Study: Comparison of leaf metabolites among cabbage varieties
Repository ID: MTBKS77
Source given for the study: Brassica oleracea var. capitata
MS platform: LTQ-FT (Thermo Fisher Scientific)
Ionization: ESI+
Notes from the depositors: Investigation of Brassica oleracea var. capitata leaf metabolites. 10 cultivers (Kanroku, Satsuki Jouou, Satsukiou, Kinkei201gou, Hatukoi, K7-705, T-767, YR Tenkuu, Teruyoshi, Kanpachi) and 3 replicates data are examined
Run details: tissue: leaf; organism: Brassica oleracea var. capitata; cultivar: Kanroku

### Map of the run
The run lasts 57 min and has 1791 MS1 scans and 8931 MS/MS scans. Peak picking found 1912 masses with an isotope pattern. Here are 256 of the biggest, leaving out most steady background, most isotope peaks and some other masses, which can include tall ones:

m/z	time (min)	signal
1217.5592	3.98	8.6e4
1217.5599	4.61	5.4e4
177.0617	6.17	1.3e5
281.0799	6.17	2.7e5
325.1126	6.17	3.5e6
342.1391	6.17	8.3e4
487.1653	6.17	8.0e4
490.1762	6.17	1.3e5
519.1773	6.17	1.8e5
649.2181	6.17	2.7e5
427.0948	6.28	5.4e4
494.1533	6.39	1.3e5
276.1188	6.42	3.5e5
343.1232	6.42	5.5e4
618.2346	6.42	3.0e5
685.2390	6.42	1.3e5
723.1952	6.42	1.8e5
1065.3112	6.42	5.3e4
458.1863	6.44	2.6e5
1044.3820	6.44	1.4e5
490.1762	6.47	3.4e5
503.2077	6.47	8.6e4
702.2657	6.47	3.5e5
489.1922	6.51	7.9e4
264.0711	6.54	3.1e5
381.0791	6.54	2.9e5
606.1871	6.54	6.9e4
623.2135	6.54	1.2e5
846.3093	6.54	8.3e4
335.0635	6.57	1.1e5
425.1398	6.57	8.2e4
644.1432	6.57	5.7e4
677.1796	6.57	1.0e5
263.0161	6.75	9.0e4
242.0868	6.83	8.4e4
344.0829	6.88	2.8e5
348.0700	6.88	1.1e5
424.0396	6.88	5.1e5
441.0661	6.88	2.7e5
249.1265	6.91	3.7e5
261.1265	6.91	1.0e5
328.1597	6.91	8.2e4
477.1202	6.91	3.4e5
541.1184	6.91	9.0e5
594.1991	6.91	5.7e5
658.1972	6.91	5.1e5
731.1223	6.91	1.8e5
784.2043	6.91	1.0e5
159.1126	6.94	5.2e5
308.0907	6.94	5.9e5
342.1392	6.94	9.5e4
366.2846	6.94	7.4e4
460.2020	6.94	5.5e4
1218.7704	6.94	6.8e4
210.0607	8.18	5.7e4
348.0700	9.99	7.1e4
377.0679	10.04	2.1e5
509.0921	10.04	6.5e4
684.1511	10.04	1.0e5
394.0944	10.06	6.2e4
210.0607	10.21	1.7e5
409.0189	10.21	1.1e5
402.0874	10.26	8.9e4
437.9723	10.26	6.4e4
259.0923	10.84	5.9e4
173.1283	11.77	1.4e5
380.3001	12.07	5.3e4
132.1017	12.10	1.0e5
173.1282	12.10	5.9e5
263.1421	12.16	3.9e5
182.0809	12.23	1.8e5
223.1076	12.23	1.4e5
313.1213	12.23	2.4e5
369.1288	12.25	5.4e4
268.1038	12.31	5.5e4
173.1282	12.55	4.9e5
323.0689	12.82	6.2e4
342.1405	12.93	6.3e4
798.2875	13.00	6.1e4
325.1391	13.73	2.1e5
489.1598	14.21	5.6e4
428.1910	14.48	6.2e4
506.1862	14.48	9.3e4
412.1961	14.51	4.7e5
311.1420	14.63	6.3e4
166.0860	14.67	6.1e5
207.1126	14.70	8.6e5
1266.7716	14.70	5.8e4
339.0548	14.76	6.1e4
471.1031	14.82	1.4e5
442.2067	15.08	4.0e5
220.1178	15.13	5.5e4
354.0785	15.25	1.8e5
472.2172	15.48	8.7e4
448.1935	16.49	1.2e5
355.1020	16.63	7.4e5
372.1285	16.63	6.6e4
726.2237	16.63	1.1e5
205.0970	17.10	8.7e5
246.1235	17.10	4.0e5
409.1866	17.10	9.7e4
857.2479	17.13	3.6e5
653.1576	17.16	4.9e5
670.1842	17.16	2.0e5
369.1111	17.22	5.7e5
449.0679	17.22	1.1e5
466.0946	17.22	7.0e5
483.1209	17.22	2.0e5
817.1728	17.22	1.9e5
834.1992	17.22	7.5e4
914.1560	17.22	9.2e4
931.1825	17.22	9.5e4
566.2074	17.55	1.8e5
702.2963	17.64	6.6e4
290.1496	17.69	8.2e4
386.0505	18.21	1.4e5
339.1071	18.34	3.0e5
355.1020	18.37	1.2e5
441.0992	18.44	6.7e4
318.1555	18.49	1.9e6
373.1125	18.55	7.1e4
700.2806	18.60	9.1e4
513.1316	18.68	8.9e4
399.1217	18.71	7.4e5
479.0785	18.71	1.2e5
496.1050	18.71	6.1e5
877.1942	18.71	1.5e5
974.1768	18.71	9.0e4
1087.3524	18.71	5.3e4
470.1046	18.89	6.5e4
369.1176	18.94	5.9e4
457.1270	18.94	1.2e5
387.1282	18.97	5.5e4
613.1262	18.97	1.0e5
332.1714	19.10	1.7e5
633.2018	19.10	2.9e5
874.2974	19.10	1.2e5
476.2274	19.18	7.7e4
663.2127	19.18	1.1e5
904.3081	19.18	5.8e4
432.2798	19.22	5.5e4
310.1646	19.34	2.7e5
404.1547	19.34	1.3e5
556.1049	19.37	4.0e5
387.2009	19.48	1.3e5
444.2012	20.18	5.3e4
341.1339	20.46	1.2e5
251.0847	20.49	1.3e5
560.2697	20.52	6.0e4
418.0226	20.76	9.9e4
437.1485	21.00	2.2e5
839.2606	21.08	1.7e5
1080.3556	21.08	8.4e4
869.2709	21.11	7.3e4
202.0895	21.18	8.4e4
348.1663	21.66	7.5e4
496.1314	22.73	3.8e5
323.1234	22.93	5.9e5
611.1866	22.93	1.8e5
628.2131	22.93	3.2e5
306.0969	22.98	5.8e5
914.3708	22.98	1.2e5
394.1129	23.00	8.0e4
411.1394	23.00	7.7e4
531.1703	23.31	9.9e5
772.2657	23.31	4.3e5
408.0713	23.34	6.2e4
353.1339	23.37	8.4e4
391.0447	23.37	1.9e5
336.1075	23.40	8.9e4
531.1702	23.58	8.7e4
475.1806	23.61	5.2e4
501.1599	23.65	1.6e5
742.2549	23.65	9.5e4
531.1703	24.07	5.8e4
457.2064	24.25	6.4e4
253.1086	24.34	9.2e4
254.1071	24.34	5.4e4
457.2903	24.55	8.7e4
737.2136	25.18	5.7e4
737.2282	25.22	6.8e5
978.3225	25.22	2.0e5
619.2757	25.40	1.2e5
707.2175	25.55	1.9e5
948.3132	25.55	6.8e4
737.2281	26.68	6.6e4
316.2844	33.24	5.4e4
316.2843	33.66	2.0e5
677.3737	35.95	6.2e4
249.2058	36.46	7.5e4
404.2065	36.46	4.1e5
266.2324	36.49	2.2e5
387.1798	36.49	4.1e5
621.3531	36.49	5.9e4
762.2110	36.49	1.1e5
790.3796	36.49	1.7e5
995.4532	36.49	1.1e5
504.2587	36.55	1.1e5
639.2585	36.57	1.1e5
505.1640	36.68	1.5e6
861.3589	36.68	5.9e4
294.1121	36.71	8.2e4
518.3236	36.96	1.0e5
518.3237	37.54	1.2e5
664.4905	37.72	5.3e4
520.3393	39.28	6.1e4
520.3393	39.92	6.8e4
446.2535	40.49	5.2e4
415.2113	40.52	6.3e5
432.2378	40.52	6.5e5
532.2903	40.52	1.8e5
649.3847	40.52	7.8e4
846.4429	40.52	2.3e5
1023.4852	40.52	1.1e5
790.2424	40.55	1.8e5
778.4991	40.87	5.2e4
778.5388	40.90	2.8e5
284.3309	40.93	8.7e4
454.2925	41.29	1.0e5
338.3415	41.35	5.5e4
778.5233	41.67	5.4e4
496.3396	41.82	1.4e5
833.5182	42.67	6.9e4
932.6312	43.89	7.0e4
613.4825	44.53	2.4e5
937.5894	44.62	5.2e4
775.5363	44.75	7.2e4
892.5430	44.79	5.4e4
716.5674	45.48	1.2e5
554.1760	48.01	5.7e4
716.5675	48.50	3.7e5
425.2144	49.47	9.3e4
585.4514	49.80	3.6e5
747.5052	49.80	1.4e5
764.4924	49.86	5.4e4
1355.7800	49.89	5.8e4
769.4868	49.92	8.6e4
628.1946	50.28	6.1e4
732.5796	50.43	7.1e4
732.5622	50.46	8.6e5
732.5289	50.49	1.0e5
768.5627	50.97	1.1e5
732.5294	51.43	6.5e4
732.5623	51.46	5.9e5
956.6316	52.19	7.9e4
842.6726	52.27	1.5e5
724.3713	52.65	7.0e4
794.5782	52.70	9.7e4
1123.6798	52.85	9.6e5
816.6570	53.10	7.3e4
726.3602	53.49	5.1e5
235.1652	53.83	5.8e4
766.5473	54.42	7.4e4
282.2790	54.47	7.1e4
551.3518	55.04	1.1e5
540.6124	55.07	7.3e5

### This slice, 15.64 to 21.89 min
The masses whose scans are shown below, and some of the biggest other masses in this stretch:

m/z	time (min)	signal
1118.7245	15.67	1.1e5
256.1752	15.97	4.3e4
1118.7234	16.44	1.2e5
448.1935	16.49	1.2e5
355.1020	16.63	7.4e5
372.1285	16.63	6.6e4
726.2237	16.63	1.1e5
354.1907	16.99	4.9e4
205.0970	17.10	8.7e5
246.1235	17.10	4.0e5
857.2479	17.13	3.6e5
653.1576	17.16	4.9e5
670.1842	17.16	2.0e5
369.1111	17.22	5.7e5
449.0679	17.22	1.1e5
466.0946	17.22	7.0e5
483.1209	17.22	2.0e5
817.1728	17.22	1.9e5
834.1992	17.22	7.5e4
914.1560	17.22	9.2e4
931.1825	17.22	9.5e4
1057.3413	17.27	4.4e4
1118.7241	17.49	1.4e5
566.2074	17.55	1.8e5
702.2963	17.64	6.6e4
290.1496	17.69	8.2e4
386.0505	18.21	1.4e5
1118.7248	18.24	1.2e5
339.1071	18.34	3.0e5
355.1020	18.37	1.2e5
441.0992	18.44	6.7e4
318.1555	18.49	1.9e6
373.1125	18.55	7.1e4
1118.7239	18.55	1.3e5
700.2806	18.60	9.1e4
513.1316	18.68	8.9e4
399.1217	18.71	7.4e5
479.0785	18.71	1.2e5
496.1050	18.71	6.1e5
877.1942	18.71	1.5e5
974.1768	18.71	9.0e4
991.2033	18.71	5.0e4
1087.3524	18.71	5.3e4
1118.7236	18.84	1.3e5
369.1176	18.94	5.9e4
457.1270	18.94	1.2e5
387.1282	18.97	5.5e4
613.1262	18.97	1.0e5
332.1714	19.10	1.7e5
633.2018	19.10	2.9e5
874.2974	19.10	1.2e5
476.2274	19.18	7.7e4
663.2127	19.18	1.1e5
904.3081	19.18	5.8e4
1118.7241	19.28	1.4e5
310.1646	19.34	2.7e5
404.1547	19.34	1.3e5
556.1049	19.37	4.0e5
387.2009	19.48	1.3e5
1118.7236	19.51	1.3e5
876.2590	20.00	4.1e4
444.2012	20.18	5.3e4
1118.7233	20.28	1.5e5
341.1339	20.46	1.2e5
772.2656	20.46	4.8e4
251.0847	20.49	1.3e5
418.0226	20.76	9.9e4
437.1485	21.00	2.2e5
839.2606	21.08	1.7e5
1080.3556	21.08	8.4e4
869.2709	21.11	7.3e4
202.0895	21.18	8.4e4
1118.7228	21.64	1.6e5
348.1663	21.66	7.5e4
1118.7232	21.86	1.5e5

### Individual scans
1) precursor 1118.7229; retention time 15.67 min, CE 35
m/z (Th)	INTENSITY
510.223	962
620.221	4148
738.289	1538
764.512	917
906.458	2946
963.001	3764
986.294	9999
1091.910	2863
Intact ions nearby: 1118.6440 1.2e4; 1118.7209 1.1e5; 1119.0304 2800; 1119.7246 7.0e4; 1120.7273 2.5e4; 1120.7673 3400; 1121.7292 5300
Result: Tentative composition C60H96N9O11+. This ion alone may not settle the call. Some main peaks are unassigned, so the spectrum may be mixed.

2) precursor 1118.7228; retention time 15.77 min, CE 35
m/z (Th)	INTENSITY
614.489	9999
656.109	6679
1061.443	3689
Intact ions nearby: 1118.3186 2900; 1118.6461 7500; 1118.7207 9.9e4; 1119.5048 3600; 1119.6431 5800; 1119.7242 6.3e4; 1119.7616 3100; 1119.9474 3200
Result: Tentative composition C60H96N9O11+. This ion alone may not settle the call. Some main peaks are unassigned, so the spectrum may be mixed.

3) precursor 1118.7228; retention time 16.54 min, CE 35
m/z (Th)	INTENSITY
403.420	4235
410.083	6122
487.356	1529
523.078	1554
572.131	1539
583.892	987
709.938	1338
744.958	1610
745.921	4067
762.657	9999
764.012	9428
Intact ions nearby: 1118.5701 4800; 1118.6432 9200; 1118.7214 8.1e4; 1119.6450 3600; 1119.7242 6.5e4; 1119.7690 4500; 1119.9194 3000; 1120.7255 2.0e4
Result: [M+NH4]+ of C60H92N8O11; a weak lead is Aureobasidin A, CCC(C)C1NC(=O)C2CCCN2C(=O)C(Cc2ccccc2)N(C)C(=O)C(Cc2ccccc2)NC(=O)C(C(C)C)N(C)C(=O)C(C(C)CC)OC(=O)C(C(C)(C)O)N(C)C(=O)C(CC(C)C)NC(=O)C(C(C)C)N(C)C1=O or something close to it. This ion alone may not settle the call. Estimated probability 0.50.
Peak formulas, by exact mass: 403.420: C20H51N8+

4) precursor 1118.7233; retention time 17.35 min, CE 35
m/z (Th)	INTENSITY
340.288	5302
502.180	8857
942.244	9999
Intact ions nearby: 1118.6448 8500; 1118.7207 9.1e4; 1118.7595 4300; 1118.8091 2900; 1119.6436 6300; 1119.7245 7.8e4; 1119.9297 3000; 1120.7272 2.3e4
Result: Tentative composition C60H96N9O11+. This ion alone may not settle the call. Estimated probability 0.82.

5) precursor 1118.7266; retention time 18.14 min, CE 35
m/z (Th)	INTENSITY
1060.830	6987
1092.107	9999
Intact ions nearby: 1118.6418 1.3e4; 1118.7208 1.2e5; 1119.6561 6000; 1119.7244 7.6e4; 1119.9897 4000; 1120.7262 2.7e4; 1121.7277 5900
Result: Tentative composition C60H96N9O11+. This ion alone may not settle the call. Some main peaks are unassigned, so the spectrum may be mixed.

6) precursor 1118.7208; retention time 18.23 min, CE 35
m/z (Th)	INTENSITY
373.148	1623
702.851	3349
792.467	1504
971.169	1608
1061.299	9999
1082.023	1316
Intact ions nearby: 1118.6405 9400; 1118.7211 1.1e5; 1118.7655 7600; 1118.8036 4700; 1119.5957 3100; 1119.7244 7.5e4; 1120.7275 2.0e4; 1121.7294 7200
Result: Tentative composition C60H96N9O11+. This ion alone may not settle the call. Some main peaks are unassigned, so the spectrum may be mixed.

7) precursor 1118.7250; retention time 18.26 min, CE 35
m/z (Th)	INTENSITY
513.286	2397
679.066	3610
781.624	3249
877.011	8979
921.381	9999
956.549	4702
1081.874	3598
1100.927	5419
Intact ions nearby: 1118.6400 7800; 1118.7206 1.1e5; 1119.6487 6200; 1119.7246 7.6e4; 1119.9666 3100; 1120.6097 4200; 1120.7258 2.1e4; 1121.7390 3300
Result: Tentative composition C60H96N9O11+. This ion alone may not settle the call. Some main peaks are unassigned, so the spectrum may be mixed.

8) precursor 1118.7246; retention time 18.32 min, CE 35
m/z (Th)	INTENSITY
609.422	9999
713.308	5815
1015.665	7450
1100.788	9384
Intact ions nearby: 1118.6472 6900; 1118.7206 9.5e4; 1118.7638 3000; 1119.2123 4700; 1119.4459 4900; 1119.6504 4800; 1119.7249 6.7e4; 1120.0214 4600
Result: Tentative composition C60H96N9O11+. This ion alone may not settle the call. Some main peaks are unassigned, so the spectrum may be mixed.

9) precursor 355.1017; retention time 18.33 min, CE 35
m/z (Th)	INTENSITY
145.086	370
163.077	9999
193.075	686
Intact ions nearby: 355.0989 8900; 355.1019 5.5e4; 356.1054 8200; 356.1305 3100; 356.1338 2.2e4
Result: [M+H]+ of C16H18O9; probably Chlorogenic Acid, O=C(C=Cc1ccc(O)c(O)c1)OC1CC(O)(C(=O)O)CC(O)C1O or a near isomer. This scan alone may not settle the call. Estimated probability 0.81.
Peak formulas, by exact mass: 163.077: C10H11O2+
Chance of each structure for C16H18O9 [M+H]+: Chlorogenic Acid, O=C(C=Cc1ccc(O)c(O)c1)OC1CC(O)(C(=O)O)CC(O)C1O, p=43%; Cryptochlorogenic acid, O=C(C=Cc1ccc(O)c(O)c1)OC1C(O)CC(O)(C(=O)O)CC1O, p=10%; 1-Caffeoylquinic acid, O=C(C=Cc1ccc(O)c(O)c1)OC1(C(=O)O)CC(O)C(O)C(O)C1, p=8%; O=C(C=Cc1ccc(O)c(O)c1)OC1CC(O)C(C(=O)O)C(O)C1O, p=3%; O=C(C=Cc1ccc(O)c(O)c1)OC(=O)C1(O)CC(O)C(O)C(O)C1, p=3%; something else, p=33%

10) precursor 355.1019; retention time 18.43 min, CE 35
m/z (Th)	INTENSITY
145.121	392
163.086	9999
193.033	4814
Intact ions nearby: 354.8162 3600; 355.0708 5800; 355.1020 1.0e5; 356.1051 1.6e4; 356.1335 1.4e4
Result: The ion is C16H19O9+. This scan alone may not settle the call. Some main peaks are unassigned, so the spectrum may be mixed.

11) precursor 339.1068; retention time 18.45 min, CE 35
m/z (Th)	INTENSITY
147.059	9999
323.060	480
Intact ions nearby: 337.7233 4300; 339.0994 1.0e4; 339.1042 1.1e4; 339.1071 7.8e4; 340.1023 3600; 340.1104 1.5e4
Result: Reads as siloxane background ion. This scan alone may not settle the call. Estimated probability 0.93.

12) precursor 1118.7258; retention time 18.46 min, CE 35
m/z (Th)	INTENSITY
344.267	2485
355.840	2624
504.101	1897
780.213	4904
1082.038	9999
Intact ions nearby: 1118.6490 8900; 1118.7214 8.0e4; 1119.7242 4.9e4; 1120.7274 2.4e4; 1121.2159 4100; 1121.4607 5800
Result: Tentative composition C60H96N9O11+. This ion alone may not settle the call. Some main peaks are unassigned, so the spectrum may be mixed.

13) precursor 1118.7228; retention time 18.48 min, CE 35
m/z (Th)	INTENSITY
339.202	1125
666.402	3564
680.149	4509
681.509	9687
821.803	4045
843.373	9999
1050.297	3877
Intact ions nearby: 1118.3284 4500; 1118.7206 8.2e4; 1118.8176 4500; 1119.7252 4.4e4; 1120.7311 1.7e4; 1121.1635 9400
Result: Tentative composition C60H96N9O11+. This ion alone may not settle the call. Some main peaks are unassigned, so the spectrum may be mixed.

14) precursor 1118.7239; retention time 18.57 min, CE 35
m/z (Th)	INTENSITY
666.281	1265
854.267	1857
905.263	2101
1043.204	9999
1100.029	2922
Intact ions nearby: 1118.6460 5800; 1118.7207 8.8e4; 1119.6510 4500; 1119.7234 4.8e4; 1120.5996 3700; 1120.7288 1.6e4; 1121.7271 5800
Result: Tentative composition C60H96N9O11+. This ion alone may not settle the call. Some main peaks are unassigned, so the spectrum may be mixed.

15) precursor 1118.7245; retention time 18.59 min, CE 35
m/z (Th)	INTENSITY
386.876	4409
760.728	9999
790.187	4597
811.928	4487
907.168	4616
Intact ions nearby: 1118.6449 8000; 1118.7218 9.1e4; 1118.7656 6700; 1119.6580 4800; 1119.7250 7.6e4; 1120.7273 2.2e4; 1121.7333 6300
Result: Tentative composition C60H96N9O11+. This ion alone may not settle the call. Some main peaks are unassigned, so the spectrum may be mixed.

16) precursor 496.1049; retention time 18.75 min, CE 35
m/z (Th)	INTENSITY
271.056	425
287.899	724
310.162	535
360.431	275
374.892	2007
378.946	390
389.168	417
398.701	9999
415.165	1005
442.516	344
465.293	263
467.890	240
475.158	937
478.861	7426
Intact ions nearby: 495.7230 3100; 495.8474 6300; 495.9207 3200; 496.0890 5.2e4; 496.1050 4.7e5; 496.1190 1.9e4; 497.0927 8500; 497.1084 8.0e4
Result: Reads as inorganic or metal-containing ion. Estimated probability 0.65.

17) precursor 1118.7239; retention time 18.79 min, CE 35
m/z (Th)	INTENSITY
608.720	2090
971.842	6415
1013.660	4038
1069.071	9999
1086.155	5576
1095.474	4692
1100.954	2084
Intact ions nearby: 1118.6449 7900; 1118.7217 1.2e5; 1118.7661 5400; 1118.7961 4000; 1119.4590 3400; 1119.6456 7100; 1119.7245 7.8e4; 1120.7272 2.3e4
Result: Tentative composition C60H96N9O11+. This ion alone may not settle the call. Some main peaks are unassigned, so the spectrum may be mixed.

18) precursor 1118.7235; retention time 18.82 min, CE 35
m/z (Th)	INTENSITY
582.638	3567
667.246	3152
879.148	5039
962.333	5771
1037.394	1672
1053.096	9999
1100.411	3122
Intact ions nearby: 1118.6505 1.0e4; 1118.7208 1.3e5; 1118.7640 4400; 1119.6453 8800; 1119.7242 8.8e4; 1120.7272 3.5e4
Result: Tentative composition C60H96N9O11+. This ion alone may not settle the call. Some main peaks are unassigned, so the spectrum may be mixed.

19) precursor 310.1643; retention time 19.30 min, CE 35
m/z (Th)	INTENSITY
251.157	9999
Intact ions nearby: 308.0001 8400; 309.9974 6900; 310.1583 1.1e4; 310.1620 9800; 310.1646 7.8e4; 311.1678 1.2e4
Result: Tentative composition C16H24NO5+. This scan alone may not settle the call. Some main peaks are unassigned, so the spectrum may be mixed.

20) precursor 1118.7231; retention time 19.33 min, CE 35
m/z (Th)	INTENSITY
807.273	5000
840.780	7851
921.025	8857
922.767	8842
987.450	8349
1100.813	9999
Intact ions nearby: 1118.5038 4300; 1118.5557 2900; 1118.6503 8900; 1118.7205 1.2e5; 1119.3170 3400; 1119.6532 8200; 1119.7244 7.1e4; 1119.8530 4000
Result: Tentative composition C60H96N9O11+. This ion alone may not settle the call. Some main peaks are unassigned, so the spectrum may be mixed.

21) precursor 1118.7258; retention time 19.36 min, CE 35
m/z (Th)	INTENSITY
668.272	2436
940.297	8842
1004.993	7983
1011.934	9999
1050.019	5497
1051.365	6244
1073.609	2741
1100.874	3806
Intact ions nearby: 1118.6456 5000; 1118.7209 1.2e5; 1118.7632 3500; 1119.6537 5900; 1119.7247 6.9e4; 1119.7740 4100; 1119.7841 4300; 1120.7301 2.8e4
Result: Tentative composition C60H96N9O11+. This ion alone may not settle the call. Some main peaks are unassigned, so the spectrum may be mixed.

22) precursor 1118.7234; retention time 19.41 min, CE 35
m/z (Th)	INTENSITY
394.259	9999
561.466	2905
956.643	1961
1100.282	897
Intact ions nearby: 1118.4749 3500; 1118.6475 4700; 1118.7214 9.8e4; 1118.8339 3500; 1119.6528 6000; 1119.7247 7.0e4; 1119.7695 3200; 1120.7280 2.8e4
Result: Tentative composition C60H96N9O11+. This ion alone may not settle the call. Estimated probability 0.78.

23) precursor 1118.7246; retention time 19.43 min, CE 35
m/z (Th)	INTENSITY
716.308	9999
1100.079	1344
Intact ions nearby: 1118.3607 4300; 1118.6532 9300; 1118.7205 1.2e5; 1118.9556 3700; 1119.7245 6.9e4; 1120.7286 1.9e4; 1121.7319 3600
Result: [M+NH4]+ of C60H92N8O11; a weak lead is Aureobasidin A, CCC(C)C1NC(=O)C2CCCN2C(=O)C(Cc2ccccc2)N(C)C(=O)C(Cc2ccccc2)NC(=O)C(C(C)C)N(C)C(=O)C(C(C)CC)OC(=O)C(C(C)(C)O)N(C)C(=O)C(CC(C)C)NC(=O)C(C(C)C)N(C)C1=O or something close to it. This ion alone may not settle the call. Estimated probability 0.51.
Peak formulas, by exact mass: 716.308: C40H46NO11+

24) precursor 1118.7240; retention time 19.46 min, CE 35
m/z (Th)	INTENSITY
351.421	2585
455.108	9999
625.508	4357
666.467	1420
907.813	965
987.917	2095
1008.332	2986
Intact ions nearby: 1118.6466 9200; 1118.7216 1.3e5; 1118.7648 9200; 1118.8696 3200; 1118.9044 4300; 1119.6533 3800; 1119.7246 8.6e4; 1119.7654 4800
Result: Tentative composition C60H96N9O11+. This ion alone may not settle the call. Estimated probability 0.75.

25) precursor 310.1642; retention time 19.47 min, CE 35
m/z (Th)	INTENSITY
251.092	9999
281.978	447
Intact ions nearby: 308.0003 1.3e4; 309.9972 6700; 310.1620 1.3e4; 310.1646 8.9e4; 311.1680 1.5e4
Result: Tentatively Sinapine, COc1cc(C=CC(=O)OCC[N+](C)(C)C)cc(OC)c1O (C16H24NO5, [M]+). Estimated probability 0.60.
Peak formulas, by exact mass: 251.092: C13H15O5+ (loss of C3H9N)
Chance of each structure for C16H24NO5 [M]+: Sinapine, COc1cc(C=CC(=O)OCC[N+](C)(C)C)cc(OC)c1O, p=60%; COc1cc(C=CC(=O)OCC[N+](C)(C)C)c(OC)cc1O, p=20%; something else, p=20%

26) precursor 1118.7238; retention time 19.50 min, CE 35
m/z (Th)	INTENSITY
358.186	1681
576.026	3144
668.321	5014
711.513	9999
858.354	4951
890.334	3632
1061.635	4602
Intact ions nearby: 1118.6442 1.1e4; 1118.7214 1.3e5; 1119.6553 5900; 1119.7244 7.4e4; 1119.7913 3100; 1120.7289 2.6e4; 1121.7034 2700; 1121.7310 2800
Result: Tentative composition C60H96N9O11+. This ion alone may not settle the call. Estimated probability 0.83.

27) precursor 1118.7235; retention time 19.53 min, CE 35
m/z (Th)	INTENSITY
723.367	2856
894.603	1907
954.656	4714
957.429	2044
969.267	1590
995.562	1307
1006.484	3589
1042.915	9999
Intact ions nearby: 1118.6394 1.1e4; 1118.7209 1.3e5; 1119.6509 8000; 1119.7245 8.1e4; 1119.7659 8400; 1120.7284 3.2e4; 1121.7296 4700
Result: Tentative composition C60H96N9O11+. This ion alone may not settle the call. Some main peaks are unassigned, so the spectrum may be mixed.

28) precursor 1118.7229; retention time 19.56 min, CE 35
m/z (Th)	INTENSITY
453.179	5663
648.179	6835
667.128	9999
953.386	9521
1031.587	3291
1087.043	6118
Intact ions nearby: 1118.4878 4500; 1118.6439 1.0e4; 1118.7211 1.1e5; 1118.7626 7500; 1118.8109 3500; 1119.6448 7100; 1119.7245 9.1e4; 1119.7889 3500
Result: Tentative composition C60H96N9O11+. This ion alone may not settle the call. Some main peaks are unassigned, so the spectrum may be mixed.

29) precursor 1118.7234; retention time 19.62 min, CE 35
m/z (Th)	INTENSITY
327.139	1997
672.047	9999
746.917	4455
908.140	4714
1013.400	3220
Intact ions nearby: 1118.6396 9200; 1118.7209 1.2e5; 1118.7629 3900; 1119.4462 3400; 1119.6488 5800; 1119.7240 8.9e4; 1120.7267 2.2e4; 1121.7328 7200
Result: Tentative composition C60H96N9O11+. This ion alone may not settle the call. Some main peaks are unassigned, so the spectrum may be mixed.

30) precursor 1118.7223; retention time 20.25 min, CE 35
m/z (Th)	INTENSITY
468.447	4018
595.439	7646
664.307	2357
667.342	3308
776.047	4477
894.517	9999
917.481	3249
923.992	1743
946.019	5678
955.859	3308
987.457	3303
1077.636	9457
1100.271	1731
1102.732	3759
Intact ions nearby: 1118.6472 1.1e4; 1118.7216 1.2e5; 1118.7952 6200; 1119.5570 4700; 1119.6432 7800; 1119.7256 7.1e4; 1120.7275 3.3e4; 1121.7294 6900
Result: Tentative composition C60H96N9O11+. This ion alone may not settle the call. Some main peaks are unassigned, so the spectrum may be mixed.

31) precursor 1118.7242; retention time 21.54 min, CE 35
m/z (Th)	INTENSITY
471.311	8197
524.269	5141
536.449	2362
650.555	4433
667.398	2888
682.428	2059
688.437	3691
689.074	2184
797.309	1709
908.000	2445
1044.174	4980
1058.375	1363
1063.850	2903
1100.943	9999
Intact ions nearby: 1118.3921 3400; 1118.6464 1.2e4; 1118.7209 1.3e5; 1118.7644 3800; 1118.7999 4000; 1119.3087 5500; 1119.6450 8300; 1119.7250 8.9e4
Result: Tentative composition C60H96N9O11+. This ion alone may not settle the call. Some main peaks are unassigned, so the spectrum may be mixed.

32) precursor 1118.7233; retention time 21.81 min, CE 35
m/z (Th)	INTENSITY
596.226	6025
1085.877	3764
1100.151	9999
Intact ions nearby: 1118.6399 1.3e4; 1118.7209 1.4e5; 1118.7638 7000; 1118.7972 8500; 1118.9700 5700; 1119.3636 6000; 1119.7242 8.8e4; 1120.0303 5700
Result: Tentative composition C60H96N9O11+. This ion alone may not settle the call. Some main peaks are unassigned, so the spectrum may be mixed.

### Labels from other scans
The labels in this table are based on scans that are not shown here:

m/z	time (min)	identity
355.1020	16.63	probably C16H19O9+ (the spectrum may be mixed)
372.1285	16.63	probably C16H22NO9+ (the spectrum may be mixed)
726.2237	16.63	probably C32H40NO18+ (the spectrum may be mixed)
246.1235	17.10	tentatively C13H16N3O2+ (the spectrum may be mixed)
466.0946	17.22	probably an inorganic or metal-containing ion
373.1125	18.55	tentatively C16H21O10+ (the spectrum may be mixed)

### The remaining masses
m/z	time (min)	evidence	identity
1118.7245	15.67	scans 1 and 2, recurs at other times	tentatively C60H96N9O11+ (the spectrum may be mixed) (perhaps background, or a peak's tail)
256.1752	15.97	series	likely an ethoxylated polymer, one of a series with steps of C2H4O
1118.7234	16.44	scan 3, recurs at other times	tentatively Aureobasidin A or an isomer, C60H92N8O11 [M+NH4]+ (perhaps background, or a peak's tail)
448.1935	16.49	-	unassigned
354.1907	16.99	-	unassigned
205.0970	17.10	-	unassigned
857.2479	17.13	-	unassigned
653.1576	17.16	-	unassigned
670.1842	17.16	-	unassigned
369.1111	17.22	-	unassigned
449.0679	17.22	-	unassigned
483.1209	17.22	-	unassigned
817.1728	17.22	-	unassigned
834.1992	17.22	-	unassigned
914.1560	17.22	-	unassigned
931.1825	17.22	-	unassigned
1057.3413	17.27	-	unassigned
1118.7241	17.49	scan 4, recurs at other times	tentatively C60H96N9O11+ (perhaps background, or a peak's tail)
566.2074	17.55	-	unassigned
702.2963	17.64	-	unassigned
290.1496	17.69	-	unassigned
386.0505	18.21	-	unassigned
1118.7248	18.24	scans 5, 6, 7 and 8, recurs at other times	tentatively C60H96N9O11+ (the spectrum may be mixed) (perhaps background, or a peak's tail)
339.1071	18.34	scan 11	probably a siloxane background ion
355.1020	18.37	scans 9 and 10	likely Chlorogenic Acid or an isomer, C16H18O9 [M+H]+
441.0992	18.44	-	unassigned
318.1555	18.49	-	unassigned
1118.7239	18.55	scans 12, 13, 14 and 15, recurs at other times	tentatively C60H96N9O11+ (the spectrum may be mixed) (perhaps background, or a peak's tail)
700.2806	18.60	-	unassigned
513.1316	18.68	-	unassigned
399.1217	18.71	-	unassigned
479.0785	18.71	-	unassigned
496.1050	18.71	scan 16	probably an inorganic or metal-containing ion
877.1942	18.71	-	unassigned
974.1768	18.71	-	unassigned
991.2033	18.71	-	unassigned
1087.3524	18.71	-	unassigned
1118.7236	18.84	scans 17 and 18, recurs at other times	tentatively C60H96N9O11+ (the spectrum may be mixed) (perhaps background, or a peak's tail)
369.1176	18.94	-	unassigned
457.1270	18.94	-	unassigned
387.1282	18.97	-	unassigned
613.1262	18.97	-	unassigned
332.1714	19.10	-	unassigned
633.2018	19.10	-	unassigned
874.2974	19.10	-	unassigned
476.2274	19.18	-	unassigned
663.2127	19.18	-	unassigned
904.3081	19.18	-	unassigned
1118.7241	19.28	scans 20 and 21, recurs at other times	tentatively C60H96N9O11+ (the spectrum may be mixed) (perhaps background, or a peak's tail)
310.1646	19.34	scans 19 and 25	tentatively Sinapine, C16H24NO5 [M]+
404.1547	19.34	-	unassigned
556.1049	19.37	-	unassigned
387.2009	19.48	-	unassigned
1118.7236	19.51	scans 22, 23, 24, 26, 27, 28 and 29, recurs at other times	tentatively Aureobasidin A or an isomer, C60H92N8O11 [M+NH4]+ (perhaps background, or a peak's tail)
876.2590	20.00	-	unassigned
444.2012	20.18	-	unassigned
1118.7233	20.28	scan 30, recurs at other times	tentatively C60H96N9O11+ (the spectrum may be mixed) (perhaps background, or a peak's tail)
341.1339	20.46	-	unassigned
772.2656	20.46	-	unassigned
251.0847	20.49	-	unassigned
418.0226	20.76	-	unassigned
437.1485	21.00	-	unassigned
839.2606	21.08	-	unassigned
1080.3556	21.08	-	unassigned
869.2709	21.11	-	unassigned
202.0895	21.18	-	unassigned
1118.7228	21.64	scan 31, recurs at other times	tentatively C60H96N9O11+ (the spectrum may be mixed) (perhaps background, or a peak's tail)
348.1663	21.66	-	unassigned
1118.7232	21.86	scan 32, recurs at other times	tentatively C60H96N9O11+ (the spectrum may be mixed) (perhaps background, or a peak's tail)